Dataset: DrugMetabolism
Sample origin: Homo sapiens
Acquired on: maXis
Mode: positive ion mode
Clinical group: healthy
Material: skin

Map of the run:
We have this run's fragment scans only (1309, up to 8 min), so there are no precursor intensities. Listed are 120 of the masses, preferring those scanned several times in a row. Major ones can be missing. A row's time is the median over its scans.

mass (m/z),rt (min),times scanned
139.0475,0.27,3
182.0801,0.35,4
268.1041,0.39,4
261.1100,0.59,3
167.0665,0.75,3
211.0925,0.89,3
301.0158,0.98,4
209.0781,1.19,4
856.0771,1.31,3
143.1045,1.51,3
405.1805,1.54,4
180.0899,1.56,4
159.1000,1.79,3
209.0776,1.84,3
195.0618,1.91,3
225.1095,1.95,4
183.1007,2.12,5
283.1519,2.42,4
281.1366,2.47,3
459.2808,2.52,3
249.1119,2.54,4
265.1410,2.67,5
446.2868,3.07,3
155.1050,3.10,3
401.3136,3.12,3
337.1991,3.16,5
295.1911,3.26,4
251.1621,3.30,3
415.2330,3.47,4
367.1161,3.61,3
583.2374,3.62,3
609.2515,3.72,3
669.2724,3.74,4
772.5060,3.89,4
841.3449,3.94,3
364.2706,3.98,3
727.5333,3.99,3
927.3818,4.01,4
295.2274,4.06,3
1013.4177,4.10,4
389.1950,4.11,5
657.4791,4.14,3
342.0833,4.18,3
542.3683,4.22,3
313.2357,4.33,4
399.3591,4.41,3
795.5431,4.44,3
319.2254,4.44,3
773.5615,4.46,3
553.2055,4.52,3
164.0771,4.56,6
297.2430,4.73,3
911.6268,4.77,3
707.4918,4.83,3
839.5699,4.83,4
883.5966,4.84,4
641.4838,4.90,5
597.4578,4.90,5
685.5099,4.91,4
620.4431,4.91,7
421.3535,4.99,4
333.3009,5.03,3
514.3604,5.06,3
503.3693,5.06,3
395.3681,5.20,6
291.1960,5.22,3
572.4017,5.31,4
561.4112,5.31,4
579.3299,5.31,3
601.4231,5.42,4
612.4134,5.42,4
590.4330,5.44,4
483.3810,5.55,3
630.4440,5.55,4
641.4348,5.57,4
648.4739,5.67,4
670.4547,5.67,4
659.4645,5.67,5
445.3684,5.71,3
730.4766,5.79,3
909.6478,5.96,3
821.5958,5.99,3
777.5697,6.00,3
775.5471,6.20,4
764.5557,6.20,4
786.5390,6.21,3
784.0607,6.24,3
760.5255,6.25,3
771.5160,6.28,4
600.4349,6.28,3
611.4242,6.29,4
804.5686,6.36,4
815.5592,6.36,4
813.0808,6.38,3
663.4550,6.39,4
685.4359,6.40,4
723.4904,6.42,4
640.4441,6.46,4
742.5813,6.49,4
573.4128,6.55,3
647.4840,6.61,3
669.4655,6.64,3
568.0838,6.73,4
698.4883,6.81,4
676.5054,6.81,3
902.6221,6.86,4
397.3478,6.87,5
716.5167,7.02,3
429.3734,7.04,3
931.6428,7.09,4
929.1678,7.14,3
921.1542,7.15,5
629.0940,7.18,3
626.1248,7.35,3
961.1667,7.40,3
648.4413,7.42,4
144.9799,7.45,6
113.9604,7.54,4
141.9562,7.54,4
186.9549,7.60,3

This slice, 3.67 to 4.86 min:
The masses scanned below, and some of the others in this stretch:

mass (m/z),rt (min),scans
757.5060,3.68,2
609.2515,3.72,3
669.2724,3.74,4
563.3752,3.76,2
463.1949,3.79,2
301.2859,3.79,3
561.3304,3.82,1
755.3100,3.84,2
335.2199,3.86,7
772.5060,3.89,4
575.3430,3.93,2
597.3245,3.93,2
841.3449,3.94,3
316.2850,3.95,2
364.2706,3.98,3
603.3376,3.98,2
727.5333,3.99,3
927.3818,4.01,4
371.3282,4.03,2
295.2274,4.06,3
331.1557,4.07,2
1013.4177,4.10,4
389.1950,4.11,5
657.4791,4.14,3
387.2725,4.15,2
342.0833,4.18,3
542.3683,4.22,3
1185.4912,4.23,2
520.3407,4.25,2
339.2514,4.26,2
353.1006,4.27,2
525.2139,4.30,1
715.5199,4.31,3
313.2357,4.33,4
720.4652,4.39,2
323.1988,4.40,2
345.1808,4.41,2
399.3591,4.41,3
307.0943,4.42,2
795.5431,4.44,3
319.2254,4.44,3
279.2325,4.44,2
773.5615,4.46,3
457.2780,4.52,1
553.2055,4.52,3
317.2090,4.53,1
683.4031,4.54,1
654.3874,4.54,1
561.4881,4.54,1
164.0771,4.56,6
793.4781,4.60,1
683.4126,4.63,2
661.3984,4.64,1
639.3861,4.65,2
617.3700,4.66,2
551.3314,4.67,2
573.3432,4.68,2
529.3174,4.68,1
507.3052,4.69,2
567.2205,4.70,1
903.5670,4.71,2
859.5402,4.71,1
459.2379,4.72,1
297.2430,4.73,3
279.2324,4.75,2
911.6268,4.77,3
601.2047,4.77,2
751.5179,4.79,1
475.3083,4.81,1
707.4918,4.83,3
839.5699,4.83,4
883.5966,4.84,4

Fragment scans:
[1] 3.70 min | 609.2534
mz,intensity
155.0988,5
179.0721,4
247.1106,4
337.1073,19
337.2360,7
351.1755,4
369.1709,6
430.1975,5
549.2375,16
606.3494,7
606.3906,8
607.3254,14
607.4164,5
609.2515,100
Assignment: Ion formula probably C28H42NaO13+. A better scan would help confirm this.
Peak assignments: 337.1073 = C11H22NaO10+ | 369.1709 = C15H29O10+ | 609.2515 = C28H42NaO13+ precursor

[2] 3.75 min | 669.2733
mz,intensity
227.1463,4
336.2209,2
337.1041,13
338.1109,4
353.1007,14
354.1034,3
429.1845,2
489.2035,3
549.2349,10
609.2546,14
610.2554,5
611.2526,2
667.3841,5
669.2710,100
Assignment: Ion formula probably C30H46NaO15+.
Peak assignments: 429.1845 = C22H30NaO7+ | 489.2035 = C24H34NaO9+ | 549.2349 = C28H37O11+ | 669.2710 = C30H46NaO15+ precursor

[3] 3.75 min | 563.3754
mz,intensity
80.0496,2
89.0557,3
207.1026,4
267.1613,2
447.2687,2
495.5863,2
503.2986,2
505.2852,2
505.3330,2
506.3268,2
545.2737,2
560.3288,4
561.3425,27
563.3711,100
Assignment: Ion formula probably C27H56NaO10+. This ion alone may not settle the call.

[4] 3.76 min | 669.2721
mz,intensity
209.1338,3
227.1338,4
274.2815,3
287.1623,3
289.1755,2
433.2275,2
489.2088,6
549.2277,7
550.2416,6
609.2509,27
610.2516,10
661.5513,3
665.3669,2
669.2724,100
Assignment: Precursor loses C2H4O2 to 609.2509, C6H12O6 to 489.2088.

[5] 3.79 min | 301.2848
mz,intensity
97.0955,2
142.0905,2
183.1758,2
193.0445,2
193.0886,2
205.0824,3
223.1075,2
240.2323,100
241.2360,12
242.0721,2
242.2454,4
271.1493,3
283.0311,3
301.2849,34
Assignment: Likely formula C17H36N2O2 ([M+H]+, ion C17H37N2O2+). A better scan would help confirm this.
Peak assignments: 240.2323 = C15H30NO+ | 242.2454 = C15H32NO+ | 301.2849 = C17H37N2O2+ precursor
Structure candidates for C17H36N2O2 [M+H]+, most likely first: lauramidopropyl dimethylamine oxide, CCCCCCCCCCCC(=O)NCCC[N+](C)(C)[O-] (0.45) | other (0.55)

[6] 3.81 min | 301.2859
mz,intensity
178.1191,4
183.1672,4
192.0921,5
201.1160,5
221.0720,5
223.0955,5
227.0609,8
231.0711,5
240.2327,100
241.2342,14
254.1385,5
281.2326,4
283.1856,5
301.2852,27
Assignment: Ion formula probably C17H37N2O2+.
Peak assignments: 240.2327 = C15H30NO+ | 301.2852 = C17H37N2O2+ precursor
Structure candidates for C17H36N2O2 [M+H]+, most likely first: lauramidopropyl dimethylamine oxide, CCCCCCCCCCCC(=O)NCCC[N+](C)(C)[O-] (0.43) | other (0.57)

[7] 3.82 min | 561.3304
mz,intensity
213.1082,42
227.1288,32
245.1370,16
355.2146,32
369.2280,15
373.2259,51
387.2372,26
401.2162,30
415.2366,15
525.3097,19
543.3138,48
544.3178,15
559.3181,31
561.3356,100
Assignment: Precursor loses H2O to 543.3138, 2 H2O to 525.3097.

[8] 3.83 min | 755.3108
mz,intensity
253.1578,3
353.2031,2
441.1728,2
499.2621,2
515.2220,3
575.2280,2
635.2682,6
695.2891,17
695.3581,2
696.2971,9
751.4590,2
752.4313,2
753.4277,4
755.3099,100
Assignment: Ion formula probably C34H52NaO17+. A better scan would help confirm this.
Peak assignments: 515.2220 = C26H36NaO9+ | 755.3099 = C34H52NaO17+ precursor

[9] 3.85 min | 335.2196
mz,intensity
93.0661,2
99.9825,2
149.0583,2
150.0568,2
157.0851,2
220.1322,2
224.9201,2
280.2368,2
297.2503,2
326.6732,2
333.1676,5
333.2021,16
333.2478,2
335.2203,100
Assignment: Ion formula probably C18H32NaO4+. A better scan would help confirm this.

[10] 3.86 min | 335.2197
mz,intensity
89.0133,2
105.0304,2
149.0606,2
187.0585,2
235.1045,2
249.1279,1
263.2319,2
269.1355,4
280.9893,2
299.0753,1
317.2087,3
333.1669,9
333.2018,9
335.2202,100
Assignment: Ion formula probably C20H31O4+. A better scan would help confirm this.

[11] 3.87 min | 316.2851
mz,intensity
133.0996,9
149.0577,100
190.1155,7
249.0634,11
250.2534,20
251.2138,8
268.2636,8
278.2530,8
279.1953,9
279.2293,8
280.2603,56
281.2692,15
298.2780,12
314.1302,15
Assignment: Ion formula probably C18H38NO3+. Some main peaks are unassigned, so the spectrum may be mixed.

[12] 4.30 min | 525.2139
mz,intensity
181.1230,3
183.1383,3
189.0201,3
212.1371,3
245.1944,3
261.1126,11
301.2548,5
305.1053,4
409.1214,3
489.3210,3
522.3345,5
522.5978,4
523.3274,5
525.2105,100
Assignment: Unknown.

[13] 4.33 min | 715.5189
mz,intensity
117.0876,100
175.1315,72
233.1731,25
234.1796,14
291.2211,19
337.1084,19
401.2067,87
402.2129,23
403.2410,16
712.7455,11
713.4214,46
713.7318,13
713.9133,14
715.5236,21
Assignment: Ion formula probably C36H75O13+. A better scan would help confirm this. Some main peaks are unassigned, so the spectrum may be mixed.

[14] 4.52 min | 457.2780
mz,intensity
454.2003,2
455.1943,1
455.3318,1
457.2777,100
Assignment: Ion formula probably C22H42NaO8+. This ion alone may not settle the call.

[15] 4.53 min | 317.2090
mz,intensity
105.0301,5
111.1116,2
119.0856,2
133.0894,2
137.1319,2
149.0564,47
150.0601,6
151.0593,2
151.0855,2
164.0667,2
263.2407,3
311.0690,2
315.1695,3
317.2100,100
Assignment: Ion formula probably C20H29O3+. A better scan would help confirm this.

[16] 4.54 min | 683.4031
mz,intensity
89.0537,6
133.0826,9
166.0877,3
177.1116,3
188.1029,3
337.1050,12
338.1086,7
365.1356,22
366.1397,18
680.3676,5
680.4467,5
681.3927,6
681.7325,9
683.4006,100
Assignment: Ion formula probably C31H64NaO12S+. The call may need more than this one scan.

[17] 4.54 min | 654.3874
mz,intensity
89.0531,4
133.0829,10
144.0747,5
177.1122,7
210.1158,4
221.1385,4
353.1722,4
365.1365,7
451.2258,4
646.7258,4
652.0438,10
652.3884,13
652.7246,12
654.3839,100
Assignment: Small ions: 144.0747 C5H10N3O2+.

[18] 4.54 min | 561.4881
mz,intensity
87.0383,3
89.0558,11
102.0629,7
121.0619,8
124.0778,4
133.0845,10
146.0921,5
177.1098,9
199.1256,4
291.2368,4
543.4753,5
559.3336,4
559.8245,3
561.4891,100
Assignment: Ion formula probably C36H65O4+. A better scan would help confirm this.

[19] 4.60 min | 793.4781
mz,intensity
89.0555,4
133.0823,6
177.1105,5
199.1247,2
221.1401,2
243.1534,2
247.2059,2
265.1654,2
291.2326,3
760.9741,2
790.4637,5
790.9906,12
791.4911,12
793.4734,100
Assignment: No annotation.

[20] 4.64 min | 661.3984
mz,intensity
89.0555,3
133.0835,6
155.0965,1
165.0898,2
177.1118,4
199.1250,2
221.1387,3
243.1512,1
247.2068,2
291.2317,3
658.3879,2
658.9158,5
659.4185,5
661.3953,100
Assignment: Ion formula probably C30H61O15+.

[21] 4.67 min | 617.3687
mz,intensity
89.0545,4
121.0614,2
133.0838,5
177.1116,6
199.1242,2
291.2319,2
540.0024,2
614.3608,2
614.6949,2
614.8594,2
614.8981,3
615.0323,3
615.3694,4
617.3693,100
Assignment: Ion formula probably C28H57O14+. A better scan would help confirm this.

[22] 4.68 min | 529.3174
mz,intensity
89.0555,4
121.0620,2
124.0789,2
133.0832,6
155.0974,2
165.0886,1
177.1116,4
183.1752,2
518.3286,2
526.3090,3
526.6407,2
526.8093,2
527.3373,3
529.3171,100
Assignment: No annotation.

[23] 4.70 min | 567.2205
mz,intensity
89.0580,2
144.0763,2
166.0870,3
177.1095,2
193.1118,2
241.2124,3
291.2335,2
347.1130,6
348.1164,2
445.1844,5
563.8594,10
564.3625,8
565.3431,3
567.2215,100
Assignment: Ion formula probably C29H36NaO10+. A better scan would help confirm this.

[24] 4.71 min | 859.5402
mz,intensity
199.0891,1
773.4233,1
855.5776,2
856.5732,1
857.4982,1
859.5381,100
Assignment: Ion formula probably C43H80NaO15+. A better scan would help confirm this.

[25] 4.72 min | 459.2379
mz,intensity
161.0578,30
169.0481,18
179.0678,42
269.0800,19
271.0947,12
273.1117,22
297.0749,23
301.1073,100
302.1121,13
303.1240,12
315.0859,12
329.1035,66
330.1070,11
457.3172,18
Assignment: Ion formula probably C26H35O7+.
Peak assignments: 161.0578 = C10H9O2+ | 169.0481 = C8H9O4+ | 179.0678 = C10H11O3+ | 269.0800 = C16H13O4+ | 271.0947 = C16H15O4+ | 273.1117 = C16H17O4+ | 301.1073 = C17H17O5+ | 303.1240 = C17H19O5+ | 315.0859 = C17H15O6+ | 329.1035 = C18H17O6+

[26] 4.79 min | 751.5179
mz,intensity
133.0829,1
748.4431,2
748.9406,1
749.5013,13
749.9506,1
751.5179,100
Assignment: Ion formula C37H76NaO13+; adduct and structure open. This ion alone may not settle the call.

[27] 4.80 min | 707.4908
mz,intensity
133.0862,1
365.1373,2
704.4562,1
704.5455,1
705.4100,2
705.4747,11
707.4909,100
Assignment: Ion formula C35H72NaO12+; adduct and structure open. This ion alone may not settle the call.

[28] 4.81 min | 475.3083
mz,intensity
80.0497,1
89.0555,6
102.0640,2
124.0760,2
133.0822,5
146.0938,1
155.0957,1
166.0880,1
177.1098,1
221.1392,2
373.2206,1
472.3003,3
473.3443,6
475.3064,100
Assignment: Small ions: 80.0497 C5H6N+.

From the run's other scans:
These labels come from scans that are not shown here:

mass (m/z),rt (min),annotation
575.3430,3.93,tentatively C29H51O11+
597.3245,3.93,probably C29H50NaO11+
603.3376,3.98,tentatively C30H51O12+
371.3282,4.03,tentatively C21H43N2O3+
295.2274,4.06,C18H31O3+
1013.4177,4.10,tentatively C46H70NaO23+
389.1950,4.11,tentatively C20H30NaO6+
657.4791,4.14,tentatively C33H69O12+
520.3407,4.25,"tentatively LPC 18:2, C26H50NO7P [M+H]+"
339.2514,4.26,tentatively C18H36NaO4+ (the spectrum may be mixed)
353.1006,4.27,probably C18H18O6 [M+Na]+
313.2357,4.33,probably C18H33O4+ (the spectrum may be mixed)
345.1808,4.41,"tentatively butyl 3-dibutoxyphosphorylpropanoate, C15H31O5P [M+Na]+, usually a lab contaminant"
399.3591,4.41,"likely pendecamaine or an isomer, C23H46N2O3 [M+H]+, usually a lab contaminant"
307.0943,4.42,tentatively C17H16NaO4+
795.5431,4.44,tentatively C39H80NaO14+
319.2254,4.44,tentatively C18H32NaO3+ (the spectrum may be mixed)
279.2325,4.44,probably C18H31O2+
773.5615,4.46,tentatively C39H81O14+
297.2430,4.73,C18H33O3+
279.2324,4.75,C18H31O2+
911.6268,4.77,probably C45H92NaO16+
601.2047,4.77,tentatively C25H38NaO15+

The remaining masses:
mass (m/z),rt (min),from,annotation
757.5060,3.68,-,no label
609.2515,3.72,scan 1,tentatively C28H42NaO13+
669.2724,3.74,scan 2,tentatively C30H46NaO15+
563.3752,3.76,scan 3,tentatively C27H56NaO10+
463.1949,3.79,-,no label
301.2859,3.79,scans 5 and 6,probably C17H36N2O2 [M+H]+
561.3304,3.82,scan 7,no label
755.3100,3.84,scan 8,tentatively C34H52NaO17+
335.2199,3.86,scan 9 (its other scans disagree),tentatively C18H32NaO4+
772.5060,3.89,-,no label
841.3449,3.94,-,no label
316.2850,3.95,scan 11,tentatively C18H38NO3+ (the spectrum may be mixed)
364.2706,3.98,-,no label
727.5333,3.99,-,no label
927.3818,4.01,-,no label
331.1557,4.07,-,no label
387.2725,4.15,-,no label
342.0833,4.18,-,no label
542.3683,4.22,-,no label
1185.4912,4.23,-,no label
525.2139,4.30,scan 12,no label
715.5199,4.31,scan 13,tentatively C36H75O13+ (the spectrum may be mixed)
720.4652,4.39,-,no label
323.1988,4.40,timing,"probably [M+H]+ of the molecule that gives 345.1808 (tentatively butyl 3-dibutoxyphosphorylpropanoate), usually a lab contaminant"
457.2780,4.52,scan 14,tentatively C22H42NaO8+
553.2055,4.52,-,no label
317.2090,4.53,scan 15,tentatively C20H29O3+
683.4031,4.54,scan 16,tentatively C31H64NaO12S+
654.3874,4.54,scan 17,no label
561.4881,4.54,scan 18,tentatively C36H65O4+
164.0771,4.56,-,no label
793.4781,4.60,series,"probably a PEG-type polymer or detergent, in a series with steps of C2H4O"
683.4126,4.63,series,"probably a PEG-type polymer or detergent, in a series with steps of C2H4O"
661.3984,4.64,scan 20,"tentatively C30H61O15+, in a PEG-type series, so probably a contaminant"
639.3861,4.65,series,"probably a PEG-type polymer or detergent, in a series with steps of C2H4O"
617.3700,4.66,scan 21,"tentatively C28H57O14+, in a PEG-type series, so probably a contaminant"
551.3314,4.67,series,"probably a PEG-type polymer or detergent, in a series with steps of C2H4O"
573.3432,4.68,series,"probably a PEG-type polymer or detergent, in a series with steps of C2H4O"
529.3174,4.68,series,"probably a PEG-type polymer or detergent, in a series with steps of C2H4O"
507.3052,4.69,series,"probably a PEG-type polymer or detergent, in a series with steps of C2H4O"
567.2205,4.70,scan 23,tentatively C29H36NaO10+
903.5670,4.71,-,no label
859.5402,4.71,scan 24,tentatively C43H80NaO15+
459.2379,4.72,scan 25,tentatively C26H35O7+
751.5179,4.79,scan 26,probably C37H76NaO13+
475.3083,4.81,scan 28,no label
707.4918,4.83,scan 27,probably C35H72NaO12+
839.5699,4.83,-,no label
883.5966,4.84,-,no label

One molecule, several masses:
- At 4.41 min, 2 masses probably come from one molecule, tentatively butyl 3-dibutoxyphosphorylpropanoate (C15H31O5P), usually a lab contaminant: 345.1808 [M+Na]+ and 323.1988 [M+H]+.